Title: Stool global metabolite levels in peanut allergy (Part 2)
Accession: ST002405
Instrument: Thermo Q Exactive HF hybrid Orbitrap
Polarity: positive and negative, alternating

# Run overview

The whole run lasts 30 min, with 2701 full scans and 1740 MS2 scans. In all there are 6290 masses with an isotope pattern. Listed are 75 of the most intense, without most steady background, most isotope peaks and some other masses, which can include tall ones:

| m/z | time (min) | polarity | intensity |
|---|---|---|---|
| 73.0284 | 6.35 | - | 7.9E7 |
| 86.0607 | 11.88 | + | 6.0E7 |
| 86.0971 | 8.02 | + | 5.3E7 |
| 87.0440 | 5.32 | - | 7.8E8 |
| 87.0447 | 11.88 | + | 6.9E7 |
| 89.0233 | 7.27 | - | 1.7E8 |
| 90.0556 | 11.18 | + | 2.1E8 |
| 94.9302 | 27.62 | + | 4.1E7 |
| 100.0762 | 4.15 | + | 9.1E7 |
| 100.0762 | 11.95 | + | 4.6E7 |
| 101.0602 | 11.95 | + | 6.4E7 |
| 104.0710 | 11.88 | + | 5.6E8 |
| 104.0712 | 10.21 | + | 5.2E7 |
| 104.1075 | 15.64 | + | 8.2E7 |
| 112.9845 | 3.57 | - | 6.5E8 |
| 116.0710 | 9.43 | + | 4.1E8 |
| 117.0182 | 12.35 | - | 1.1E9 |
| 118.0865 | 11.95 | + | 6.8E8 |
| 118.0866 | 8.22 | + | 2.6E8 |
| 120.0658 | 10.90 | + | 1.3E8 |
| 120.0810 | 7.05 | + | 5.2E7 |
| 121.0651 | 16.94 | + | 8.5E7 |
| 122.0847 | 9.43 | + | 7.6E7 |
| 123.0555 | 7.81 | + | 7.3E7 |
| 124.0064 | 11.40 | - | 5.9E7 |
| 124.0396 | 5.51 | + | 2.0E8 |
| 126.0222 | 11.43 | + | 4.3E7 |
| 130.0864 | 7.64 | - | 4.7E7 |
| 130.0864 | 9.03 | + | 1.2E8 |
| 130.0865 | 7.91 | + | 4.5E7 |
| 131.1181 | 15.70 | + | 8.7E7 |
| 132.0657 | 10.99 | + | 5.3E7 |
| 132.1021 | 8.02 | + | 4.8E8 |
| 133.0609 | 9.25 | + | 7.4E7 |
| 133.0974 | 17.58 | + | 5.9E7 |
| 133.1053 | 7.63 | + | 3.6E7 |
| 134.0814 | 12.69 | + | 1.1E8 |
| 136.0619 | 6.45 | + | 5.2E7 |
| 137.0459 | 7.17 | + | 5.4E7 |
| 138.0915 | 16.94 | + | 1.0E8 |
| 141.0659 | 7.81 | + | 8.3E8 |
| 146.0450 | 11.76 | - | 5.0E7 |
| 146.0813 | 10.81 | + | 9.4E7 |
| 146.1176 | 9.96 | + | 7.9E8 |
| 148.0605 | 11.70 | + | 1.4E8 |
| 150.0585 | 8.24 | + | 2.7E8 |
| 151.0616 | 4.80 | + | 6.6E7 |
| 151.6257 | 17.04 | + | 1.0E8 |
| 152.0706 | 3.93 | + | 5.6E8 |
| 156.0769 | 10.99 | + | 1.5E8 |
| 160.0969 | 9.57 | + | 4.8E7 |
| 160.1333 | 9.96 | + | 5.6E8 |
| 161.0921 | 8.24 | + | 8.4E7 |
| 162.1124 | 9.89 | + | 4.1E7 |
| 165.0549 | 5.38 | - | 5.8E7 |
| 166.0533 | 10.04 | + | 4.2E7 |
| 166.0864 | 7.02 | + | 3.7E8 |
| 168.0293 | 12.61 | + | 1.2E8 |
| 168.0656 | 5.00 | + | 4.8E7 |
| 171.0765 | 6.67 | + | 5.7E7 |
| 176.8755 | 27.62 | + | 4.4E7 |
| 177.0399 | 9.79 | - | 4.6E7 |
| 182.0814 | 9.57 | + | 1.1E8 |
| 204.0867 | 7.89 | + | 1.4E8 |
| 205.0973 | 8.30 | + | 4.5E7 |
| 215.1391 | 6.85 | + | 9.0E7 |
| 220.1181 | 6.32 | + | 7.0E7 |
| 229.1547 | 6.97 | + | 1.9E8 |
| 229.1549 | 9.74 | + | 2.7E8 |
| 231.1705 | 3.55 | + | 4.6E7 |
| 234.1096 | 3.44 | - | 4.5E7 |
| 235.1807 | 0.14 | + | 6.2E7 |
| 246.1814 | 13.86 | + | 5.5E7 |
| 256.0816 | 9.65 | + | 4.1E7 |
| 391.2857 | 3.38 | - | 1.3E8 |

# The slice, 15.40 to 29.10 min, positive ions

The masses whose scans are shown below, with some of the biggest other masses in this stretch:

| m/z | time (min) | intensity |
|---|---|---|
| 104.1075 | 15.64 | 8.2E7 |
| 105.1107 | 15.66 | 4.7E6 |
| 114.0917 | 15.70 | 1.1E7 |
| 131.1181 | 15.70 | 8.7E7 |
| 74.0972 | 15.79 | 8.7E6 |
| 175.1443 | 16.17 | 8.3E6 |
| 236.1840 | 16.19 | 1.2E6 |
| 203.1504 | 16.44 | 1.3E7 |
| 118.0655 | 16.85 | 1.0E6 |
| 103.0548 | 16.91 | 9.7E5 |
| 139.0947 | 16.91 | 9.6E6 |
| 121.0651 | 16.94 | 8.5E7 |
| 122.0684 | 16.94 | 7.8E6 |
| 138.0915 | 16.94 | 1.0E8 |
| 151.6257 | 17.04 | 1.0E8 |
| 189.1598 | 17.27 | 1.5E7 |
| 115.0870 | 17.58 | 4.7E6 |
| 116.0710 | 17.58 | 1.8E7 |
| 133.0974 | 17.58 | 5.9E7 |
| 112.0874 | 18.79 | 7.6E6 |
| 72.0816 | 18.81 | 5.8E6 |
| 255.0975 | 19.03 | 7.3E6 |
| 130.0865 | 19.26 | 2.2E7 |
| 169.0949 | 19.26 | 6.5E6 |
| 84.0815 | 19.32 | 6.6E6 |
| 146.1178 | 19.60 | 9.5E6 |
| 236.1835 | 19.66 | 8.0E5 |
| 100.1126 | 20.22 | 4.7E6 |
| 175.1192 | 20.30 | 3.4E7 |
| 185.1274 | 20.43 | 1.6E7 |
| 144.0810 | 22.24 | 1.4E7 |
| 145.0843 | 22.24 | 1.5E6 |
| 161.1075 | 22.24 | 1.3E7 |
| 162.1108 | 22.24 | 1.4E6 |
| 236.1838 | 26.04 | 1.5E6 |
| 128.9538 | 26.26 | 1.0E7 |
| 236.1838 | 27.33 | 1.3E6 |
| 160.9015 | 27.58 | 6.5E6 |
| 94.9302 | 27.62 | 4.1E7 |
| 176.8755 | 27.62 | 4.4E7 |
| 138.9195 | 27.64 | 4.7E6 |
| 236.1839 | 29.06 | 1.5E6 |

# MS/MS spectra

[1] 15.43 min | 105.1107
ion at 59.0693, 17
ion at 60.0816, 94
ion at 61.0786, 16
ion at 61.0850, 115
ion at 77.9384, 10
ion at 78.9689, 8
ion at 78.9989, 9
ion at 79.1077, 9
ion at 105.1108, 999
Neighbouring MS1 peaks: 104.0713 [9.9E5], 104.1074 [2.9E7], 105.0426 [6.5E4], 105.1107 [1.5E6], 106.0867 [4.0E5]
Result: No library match. Formula: undetermined. Neutral losses: C2H6O to 59.0693.

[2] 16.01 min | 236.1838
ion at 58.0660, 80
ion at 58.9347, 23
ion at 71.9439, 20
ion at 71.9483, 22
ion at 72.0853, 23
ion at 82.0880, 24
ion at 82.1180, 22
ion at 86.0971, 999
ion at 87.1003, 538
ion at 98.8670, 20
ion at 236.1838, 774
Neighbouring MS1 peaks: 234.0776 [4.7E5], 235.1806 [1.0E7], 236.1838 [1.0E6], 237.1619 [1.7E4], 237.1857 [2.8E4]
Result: C14H23N2O+; most likely C14H22N2O as [M+H]+. No structure assigned. What was isolated is the M+1 isotope of that ion.

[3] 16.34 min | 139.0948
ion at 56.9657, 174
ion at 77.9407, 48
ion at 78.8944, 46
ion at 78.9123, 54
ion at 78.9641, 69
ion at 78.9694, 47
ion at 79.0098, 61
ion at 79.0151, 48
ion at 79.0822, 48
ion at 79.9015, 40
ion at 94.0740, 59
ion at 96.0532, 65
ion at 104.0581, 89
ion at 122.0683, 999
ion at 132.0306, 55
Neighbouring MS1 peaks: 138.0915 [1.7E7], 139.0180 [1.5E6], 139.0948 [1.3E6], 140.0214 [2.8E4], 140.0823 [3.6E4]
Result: The ion is C8H12NO+. What was isolated is the M+1 isotope of that ion. The spectrum may be mixed.

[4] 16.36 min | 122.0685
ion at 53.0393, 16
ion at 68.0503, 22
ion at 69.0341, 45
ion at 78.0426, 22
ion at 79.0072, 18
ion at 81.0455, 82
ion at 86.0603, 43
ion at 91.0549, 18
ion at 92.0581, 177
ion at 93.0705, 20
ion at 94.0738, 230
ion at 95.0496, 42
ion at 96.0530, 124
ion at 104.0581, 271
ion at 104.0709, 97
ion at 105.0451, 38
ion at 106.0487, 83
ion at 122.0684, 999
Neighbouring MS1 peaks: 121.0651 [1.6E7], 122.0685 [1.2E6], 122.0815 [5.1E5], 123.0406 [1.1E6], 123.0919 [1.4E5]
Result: The ion is C8H9O+. What was isolated is the M+1 isotope of that ion.

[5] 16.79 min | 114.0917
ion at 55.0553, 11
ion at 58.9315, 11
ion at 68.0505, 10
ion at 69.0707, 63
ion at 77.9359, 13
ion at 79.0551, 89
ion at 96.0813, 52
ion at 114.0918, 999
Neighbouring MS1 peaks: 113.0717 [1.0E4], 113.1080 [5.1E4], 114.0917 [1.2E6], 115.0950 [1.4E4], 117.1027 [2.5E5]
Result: Likely Caprolactam, OC1=NCCCCC1 or a close isomer (C6H11NO, [M+H]+).
Structure candidates for C6H11NO [M+H]+, most likely first:
35% Caprolactam, OC1=NCCCCC1
7% Cyclohexanone oxime, ON=C1CCCCC1
58% not listed
Peak formulas, by exact mass:
55.0553 C4H7+
68.0505 C4H6N+
69.0707 C5H9+
79.0551 C6H7+
96.0813 C6H10N+
114.0918 C6H12NO+ precursor

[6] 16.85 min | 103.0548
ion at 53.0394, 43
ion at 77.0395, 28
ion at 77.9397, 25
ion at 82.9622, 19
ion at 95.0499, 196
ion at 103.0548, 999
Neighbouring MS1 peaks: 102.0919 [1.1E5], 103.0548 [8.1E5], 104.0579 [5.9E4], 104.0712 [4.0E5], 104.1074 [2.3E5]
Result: The ion is C8H7+. Another ion of the same compound would help confirm this.

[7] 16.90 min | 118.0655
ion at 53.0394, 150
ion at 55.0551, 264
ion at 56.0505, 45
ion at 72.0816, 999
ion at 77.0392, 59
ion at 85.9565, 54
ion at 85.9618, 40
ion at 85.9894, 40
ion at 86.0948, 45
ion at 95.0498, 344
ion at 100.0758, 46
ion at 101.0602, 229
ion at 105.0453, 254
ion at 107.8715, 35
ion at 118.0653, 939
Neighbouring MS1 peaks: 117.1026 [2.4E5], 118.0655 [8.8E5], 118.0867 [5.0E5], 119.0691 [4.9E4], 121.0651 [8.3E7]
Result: Best ion formula, uncertain: C8H8N+. This spectrum alone may not be enough to confirm it. Some main peaks are unassigned, so the spectrum may be mixed.

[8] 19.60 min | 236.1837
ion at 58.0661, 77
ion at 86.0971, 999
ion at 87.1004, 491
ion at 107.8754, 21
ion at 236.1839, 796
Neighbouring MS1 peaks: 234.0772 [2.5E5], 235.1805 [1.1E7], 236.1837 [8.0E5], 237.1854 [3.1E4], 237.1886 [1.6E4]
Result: C14H23N2O+; most likely C14H22N2O as [M+H]+. No structure assigned. What was isolated is the M+1 isotope of that ion.

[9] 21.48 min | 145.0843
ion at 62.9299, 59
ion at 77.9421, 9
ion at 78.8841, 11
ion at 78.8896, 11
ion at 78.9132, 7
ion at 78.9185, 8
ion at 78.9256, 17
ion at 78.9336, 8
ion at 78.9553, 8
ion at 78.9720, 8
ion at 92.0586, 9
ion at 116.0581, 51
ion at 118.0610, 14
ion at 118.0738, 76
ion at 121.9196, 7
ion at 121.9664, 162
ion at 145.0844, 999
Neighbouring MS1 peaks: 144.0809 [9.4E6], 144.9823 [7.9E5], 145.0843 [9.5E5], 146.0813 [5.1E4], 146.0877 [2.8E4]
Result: Best ion formula, uncertain: C10H10N+. What was isolated is the M+1 isotope of that ion.

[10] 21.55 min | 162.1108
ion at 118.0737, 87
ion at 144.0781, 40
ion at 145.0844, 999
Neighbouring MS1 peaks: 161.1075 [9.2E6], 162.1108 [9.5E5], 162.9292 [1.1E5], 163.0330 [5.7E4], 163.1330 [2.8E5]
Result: The ion is C10H13N2+. What was isolated is the M+1 isotope of that ion.

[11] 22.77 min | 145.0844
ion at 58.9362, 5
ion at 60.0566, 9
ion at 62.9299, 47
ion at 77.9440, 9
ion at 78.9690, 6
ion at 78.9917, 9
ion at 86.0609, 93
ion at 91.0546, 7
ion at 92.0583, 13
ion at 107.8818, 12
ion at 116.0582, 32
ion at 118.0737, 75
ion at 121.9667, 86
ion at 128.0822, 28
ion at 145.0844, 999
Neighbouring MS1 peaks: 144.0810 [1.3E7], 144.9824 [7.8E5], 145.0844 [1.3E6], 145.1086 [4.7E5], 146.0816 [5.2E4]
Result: Best ion formula, uncertain: C10H10N+. What was isolated is the M+1 isotope of that ion.

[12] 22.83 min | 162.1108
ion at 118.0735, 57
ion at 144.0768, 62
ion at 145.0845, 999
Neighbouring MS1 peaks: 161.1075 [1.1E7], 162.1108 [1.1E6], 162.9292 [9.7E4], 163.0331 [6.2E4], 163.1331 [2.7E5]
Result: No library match. Formula: undetermined. Neutral losses: NH3 to 145.0845.

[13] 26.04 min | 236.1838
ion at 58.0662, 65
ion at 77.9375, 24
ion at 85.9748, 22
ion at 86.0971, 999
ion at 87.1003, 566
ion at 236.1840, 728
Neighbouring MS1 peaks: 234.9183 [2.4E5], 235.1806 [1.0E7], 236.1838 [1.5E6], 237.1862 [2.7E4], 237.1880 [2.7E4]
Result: C14H23N2O+; most likely C14H22N2O as [M+H]+. No structure assigned. What was isolated is the M+1 isotope of that ion.

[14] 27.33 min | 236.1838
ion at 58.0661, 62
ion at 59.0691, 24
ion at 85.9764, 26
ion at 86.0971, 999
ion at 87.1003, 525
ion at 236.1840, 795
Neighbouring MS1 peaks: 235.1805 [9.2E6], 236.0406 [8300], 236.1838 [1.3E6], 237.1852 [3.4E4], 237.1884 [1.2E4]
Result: C14H23N2O+; most likely C14H22N2O as [M+H]+. No structure assigned. What was isolated is the M+1 isotope of that ion.

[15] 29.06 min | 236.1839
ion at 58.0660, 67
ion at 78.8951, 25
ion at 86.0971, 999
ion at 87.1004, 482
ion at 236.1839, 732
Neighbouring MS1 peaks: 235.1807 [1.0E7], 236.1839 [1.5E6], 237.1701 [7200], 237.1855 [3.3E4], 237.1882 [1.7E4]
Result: C14H23N2O+; most likely C14H22N2O as [M+H]+. No structure assigned. What was isolated is the M+1 isotope of that ion.

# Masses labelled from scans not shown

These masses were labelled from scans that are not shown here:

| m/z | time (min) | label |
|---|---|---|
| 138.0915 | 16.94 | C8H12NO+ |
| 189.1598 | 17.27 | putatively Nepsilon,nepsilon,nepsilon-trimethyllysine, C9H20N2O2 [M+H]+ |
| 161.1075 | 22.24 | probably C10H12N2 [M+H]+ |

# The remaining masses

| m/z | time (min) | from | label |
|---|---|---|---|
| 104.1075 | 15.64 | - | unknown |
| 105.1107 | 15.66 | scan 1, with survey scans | probably an isotope peak of 104.1075 |
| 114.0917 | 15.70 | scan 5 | likely Caprolactam or an isomer, C6H11NO [M+H]+, usually a lab contaminant |
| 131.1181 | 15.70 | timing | probably [M+NH4]+ of the molecule that gives 114.0917 (likely Caprolactam or an isomer), usually a lab contaminant |
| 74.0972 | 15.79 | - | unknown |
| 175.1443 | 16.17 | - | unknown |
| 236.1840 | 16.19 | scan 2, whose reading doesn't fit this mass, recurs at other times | unknown (perhaps background, or a peak's tail) |
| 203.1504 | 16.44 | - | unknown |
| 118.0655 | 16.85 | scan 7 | tentatively C8H8N+ (the spectrum may be mixed) |
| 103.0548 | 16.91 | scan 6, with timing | probably [M+H-H2O]+ of the molecule that gives 138.0915 (C8H8O) |
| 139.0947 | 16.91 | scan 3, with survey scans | probably an isotope peak of 138.0915 |
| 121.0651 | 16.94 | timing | probably [M+H]+ of the molecule that gives 138.0915 (C8H8O) |
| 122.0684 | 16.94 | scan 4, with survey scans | probably an isotope peak of 121.0651 |
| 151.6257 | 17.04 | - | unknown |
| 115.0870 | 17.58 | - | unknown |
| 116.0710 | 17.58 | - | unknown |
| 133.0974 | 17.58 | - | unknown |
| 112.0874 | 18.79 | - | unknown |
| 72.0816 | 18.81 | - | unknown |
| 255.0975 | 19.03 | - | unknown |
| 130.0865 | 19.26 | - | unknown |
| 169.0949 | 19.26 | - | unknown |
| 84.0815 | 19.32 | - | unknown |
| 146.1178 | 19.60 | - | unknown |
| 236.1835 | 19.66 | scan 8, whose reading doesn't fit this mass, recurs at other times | unknown (perhaps background, or a peak's tail) |
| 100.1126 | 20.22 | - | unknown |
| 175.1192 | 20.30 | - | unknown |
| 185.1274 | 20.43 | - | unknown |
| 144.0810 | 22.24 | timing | probably [M+H-NH3]+ of the molecule that gives 161.1075 (C10H12N2) |
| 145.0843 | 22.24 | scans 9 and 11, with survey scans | probably an isotope peak of 144.0810 |
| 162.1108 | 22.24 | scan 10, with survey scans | probably an isotope peak of 161.1075 |
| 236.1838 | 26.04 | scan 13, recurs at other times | perhaps an isotope peak of C14H23N2O+ (perhaps background, or a peak's tail) |
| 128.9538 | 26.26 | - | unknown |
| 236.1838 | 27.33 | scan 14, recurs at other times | perhaps an isotope peak of C14H23N2O+ (perhaps background, or a peak's tail) |
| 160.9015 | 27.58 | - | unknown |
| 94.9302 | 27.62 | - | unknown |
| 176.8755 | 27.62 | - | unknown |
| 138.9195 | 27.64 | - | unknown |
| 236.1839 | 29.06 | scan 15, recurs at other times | perhaps an isotope peak of C14H23N2O+ (perhaps background, or a peak's tail) |

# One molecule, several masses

- At 15.70 min, 2 masses probably come from one molecule, likely Caprolactam or an isomer (C6H11NO), usually a lab contaminant: 114.0917 [M+H]+ and 131.1181 [M+NH4]+.
- At 16.94 min, 3 masses probably come from one molecule, C8H8O: 138.0915 [M+NH4]+, 121.0651 [M+H]+ and 103.0548 [M+H-H2O]+.
- At 22.24 min, 2 masses probably come from one molecule, C10H12N2: 161.1075 [M+H]+ and 144.0810 [M+H-NH3]+.